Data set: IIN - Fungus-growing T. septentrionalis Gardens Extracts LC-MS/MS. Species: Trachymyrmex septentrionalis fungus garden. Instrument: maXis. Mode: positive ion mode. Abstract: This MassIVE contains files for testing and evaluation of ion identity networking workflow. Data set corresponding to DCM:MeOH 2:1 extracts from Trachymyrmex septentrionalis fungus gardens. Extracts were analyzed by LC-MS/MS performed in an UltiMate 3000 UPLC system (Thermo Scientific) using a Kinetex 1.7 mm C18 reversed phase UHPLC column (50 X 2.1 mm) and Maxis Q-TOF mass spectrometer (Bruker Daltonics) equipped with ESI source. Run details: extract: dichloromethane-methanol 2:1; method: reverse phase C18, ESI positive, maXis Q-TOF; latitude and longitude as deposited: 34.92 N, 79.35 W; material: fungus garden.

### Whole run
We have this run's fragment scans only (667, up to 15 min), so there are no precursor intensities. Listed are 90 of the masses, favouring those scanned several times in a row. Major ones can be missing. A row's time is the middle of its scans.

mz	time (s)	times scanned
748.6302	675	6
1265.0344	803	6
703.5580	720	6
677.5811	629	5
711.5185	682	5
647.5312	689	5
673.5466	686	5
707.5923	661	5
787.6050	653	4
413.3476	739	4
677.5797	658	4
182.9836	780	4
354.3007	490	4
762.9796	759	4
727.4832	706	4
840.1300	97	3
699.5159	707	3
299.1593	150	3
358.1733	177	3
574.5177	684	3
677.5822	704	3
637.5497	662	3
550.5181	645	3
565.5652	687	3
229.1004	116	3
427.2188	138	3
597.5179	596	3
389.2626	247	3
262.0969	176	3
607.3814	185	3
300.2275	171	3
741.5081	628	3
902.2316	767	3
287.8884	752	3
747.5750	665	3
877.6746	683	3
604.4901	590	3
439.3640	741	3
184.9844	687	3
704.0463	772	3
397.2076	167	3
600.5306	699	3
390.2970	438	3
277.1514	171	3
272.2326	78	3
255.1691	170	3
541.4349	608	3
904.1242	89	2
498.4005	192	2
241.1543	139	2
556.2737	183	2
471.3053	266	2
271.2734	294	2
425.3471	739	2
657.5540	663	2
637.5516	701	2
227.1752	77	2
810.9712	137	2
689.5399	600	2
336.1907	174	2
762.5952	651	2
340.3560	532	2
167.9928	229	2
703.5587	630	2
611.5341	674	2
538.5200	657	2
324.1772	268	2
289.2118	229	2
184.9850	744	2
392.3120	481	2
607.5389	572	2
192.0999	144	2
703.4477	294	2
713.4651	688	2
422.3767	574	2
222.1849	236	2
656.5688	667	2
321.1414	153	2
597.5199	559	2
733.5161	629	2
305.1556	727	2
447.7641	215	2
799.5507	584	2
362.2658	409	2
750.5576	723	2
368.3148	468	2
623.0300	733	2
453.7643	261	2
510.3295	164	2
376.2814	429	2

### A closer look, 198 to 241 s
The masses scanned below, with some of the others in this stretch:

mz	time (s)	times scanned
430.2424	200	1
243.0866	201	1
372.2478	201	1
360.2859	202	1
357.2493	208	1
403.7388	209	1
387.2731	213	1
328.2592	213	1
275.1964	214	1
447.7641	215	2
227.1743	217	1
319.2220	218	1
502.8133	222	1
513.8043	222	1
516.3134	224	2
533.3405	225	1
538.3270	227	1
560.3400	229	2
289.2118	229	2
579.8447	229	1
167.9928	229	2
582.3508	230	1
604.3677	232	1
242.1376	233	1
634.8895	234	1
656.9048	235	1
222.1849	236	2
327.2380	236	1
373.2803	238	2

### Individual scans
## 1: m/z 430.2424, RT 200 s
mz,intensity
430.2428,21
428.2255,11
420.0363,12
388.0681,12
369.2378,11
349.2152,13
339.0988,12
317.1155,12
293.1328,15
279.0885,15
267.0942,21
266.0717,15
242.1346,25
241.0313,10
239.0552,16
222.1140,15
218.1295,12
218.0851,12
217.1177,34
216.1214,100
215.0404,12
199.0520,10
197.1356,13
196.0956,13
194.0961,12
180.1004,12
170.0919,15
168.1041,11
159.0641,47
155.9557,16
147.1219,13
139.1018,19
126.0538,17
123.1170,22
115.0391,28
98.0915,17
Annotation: Ion formula C21H36NO8+; adduct and structure open. This scan alone may not settle the call.

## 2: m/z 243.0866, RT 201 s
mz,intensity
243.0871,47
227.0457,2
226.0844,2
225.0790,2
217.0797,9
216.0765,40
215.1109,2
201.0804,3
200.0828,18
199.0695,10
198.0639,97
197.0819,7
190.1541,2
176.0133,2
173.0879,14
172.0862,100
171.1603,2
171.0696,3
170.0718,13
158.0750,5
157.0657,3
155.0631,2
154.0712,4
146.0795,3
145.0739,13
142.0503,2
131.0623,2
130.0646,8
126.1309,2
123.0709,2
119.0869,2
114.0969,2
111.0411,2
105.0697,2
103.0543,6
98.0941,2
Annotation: Neutral formula C12H10N4O2 ([M+H]+); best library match lumichrome, SMILES Cc1cc2nc3[nH]c(=O)[nH]c(=O)c3nc2cc1C. Stereochemistry is not determined. Compound class: Organoheterocyclic compounds > Pteridines and derivatives.
Peak formulas, by exact mass:
- m/z 243.0871 C12H11N4O2+ precursor
- m/z 216.0765 C11H10N3O2+
- m/z 200.0828 C11H10N3O+
- m/z 197.0819 C11H9N4+
- m/z 172.0862 C10H10N3+
- m/z 170.0718 C10H8N3+
- m/z 130.0646 C9H8N+
- m/z 103.0543 C8H7+

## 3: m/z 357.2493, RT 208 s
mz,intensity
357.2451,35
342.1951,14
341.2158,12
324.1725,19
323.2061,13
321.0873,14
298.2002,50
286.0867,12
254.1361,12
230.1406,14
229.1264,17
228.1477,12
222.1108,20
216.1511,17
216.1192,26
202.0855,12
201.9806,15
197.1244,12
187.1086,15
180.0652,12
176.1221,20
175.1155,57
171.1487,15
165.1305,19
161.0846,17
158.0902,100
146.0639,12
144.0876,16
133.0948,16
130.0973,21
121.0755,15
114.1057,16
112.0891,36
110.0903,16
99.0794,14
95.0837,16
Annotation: Tentative composition C17H33N4O4+. Much of the strong signal is not assigned to this ion.

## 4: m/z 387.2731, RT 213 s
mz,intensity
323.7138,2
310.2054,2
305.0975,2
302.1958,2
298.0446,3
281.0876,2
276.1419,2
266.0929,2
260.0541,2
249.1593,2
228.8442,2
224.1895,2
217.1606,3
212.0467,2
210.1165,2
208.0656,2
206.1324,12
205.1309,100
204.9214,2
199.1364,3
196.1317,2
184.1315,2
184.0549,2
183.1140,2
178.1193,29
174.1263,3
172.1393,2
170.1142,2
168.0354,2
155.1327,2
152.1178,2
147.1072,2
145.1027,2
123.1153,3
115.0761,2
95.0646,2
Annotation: Tentative composition C20H36N4NaO2+.
Peak formulas, by exact mass:
- m/z 205.1309 C10H18N2NaO+
- m/z 178.1193 C9H17NNaO+

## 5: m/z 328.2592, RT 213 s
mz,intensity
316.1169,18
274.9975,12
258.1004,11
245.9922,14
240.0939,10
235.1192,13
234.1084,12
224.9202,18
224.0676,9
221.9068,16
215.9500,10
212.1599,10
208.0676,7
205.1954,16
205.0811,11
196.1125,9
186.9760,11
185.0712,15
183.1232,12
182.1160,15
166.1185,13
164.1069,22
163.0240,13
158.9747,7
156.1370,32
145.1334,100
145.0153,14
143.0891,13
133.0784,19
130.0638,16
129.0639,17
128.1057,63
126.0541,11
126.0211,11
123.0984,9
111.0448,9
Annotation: By mass alone: 111.0448 C6H7O2+. Tentative formulas, best first: C17H34N3O3+ 0.28.

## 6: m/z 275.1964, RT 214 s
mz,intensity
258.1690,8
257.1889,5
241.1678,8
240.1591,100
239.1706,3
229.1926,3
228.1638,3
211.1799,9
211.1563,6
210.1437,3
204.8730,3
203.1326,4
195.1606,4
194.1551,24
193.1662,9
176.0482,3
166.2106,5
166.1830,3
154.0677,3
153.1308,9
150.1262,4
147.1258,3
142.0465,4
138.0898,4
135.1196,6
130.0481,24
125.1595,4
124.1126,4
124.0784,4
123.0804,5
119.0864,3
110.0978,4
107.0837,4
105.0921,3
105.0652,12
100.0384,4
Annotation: Likely formula C13H26N2O4 ([M+H]+, ion C13H27N2O4+). Class: Carboxylic acids and derivatives.
Peak formulas, by exact mass:
- m/z 258.1690 C13H24NO4+
- m/z 240.1591 C13H22NO3+
- m/z 211.1799 C12H23N2O+
- m/z 194.1551 C12H20NO+
- m/z 123.0804 C8H11O+
- m/z 105.0652 C3H9N2O2+
- m/z 100.0384 C4H6NO2+
Possible structures for C13H26N2O4 [M+H]+ (probability):
- CCCCCCCC(O)CC(=O)NC(CN)C(=O)O (in silico) 24%
- something else 76%

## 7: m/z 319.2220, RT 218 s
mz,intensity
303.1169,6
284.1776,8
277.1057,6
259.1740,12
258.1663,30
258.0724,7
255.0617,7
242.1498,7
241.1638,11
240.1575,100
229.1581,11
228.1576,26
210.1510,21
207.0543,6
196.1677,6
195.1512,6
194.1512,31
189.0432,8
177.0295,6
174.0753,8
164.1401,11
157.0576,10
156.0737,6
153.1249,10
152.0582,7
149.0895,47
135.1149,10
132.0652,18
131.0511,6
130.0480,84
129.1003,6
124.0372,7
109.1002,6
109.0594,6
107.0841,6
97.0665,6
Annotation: Neutral losses: C3H9NO2 to 228.1576. By mass alone: 132.0652 C5H10NO3+.

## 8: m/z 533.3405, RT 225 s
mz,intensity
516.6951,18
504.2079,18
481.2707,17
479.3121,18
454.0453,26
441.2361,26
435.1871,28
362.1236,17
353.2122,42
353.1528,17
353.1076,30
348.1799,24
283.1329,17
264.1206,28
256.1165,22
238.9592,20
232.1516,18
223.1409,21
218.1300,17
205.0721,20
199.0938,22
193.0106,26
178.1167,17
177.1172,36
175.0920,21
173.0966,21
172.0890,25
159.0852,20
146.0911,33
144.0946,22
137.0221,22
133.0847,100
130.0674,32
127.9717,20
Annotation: Neutral losses: 3 H2O to 479.3121. By mass alone: 146.0911 C5H12N3O2+.

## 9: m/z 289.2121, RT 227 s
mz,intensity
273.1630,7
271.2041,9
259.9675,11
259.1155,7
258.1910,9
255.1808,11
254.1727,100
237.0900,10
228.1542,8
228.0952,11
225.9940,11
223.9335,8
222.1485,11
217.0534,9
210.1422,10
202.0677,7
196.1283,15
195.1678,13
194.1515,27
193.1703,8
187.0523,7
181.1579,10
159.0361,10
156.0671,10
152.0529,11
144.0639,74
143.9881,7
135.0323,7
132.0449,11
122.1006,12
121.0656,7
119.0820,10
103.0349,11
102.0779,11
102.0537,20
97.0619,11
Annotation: Tentative composition C14H29N2O4+.

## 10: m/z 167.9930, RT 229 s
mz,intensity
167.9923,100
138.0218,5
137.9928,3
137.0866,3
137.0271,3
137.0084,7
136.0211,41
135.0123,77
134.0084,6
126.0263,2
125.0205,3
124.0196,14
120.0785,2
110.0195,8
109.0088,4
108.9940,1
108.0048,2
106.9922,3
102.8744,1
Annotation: Likely formula C7H5NS2 ([M+H]+, ion C7H6NS2+). This scan alone may not settle the call.
Peak formulas, by exact mass:
- m/z 167.9923 C7H6NS2+ precursor
- m/z 136.0211 C7H6NS+
Possible structures for C7H5NS2 [M+H]+ (probability):
- 2-Mercaptobenzothiazole, Sc1nc2ccccc2s1 44%
- 1,2,4-benzodithiazine, C1=Nc2ccccc2SS1 3%
- something else 53%

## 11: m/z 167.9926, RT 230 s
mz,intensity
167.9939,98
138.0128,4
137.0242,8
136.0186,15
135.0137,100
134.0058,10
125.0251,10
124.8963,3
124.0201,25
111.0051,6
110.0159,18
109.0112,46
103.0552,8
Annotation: Likely formula C7H5NS2 ([M+H]+, ion C7H6NS2+). This scan alone may not settle the call.
Peak formulas, by exact mass:
- m/z 167.9939 C7H6NS2+ precursor
- m/z 134.0058 C7H4NS+
- m/z 109.0112 C6H5S+
Possible structures for C7H5NS2 [M+H]+ (probability):
- 2-Mercaptobenzothiazole, Sc1nc2ccccc2s1 44%
- 1,2,4-benzodithiazine, C1=Nc2ccccc2SS1 3%
- something else 53%

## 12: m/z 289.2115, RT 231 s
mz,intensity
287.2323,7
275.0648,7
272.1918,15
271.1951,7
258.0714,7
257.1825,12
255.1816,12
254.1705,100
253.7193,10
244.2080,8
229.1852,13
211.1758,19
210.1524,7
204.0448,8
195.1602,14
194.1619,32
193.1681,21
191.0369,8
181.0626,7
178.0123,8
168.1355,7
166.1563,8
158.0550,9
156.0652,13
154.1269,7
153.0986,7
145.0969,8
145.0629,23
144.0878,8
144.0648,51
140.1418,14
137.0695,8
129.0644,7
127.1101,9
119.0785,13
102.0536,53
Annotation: By mass alone: 102.0536 C4H8NO2+.

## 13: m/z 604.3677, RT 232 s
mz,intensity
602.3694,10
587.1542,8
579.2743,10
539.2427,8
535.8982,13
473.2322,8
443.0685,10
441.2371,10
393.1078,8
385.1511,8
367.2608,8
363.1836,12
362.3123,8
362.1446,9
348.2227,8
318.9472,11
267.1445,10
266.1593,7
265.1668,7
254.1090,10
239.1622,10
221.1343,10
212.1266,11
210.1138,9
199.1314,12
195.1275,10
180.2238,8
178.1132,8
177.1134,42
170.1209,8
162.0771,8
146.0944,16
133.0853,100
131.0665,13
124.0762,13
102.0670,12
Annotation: Tentative composition C30H54NO11+.
Peak formulas, by exact mass:
- m/z 362.1446 C15H24NO9+
- m/z 267.1445 C11H23O7+
- m/z 266.1593 C11H24NO6+
- m/z 239.1622 C14H23O3+
- m/z 212.1266 C11H18NO3+
- m/z 210.1138 C11H16NO3+
- m/z 199.1314 C11H19O3+
- m/z 177.1134 C8H17O4+
- m/z 162.0771 C6H12NO4+
- m/z 133.0853 C6H13O3+
- m/z 124.0762 C7H10NO+

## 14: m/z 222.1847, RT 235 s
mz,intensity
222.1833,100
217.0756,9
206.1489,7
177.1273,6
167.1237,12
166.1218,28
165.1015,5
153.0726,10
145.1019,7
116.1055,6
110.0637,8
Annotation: Likely formula C14H23NO ([M+H]+, ion C14H24NO+).

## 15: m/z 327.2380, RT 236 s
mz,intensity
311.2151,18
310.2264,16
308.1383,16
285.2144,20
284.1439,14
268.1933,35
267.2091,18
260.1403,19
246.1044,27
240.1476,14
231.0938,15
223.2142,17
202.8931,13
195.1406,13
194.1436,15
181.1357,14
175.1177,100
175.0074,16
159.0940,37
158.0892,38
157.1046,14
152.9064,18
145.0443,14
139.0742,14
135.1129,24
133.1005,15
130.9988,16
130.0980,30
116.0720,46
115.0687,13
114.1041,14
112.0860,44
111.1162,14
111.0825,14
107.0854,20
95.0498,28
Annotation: By mass alone: 111.1162 C8H15+, 107.0854 C8H11+, 95.0498 C6H7O+.

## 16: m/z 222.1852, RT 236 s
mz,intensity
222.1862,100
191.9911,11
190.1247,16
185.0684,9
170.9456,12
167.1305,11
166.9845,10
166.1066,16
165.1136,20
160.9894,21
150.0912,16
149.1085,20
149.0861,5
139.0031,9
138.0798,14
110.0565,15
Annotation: Tentative composition C14H24NO+.

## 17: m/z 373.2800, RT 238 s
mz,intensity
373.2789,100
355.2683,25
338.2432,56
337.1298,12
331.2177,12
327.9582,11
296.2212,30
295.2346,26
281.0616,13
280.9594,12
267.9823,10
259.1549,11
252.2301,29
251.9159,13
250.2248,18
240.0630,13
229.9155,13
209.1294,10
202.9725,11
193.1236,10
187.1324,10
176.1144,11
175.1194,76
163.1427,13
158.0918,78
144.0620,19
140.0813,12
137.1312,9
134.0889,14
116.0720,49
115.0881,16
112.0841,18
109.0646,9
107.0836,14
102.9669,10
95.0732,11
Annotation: Likely formula C18H36N4O4 ([M+H]+, ion C18H37N4O4+). Class: Carboxylic acids and derivatives.
Peak formulas, by exact mass:
- m/z 373.2789 C18H37N4O4+ precursor
- m/z 355.2683 C18H35N4O3+
- m/z 338.2432 C18H32N3O3+
- m/z 296.2212 C17H30NO3+
- m/z 295.2346 C12H31N4O4+
- m/z 193.1236 C12H17O2+
- m/z 187.1324 C10H19O3+
- m/z 175.1194 C6H15N4O2+
- m/z 163.1427 C7H19N2O2+
- m/z 158.0918 C6H12N3O2+
- m/z 140.0813 C6H10N3O+
- m/z 137.1312 C10H17+
- m/z 109.0646 C7H9O+

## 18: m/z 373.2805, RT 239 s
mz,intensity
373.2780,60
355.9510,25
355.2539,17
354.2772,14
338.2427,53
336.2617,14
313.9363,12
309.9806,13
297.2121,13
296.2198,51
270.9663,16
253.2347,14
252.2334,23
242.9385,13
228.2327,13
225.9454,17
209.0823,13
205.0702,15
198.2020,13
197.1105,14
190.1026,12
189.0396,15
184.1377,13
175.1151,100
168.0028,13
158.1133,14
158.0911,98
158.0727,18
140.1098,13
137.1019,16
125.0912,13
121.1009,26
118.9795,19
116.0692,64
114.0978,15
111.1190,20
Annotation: Likely formula C18H36N4O4 ([M+H]+, ion C18H37N4O4+).

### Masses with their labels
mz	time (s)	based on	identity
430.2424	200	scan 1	probably C21H36NO8+
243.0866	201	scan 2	putatively lumichrome, C12H10N4O2 [M+H]+
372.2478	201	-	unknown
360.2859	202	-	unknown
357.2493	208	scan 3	tentatively C17H33N4O4+ (the spectrum may be mixed)
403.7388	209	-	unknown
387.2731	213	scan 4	tentatively C20H36N4NaO2+
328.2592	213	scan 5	unknown
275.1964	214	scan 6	probably C13H26N2O4 [M+H]+
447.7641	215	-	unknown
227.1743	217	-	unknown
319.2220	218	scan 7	unknown
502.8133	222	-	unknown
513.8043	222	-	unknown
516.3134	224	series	probably a PEG-type polymer or detergent, in a series 44.026 Da apart in neutral mass
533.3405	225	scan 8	unknown
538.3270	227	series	probably a PEG-type polymer or detergent, in a series 44.026 Da apart in neutral mass
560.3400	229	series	probably a PEG-type polymer or detergent, in a series 44.026 Da apart in neutral mass
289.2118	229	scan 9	tentatively C14H29N2O4+
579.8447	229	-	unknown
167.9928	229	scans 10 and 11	probably C7H5NS2 [M+H]+
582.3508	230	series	probably a PEG-type polymer or detergent, in a series 44.026 Da apart in neutral mass
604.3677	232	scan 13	tentatively C30H54NO11+, in a PEG-type series, so probably a contaminant
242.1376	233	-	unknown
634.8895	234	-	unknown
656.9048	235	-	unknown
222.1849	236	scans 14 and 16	probably C14H23NO [M+H]+
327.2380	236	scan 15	unknown
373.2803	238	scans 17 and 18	probably C18H36N4O4 [M+H]+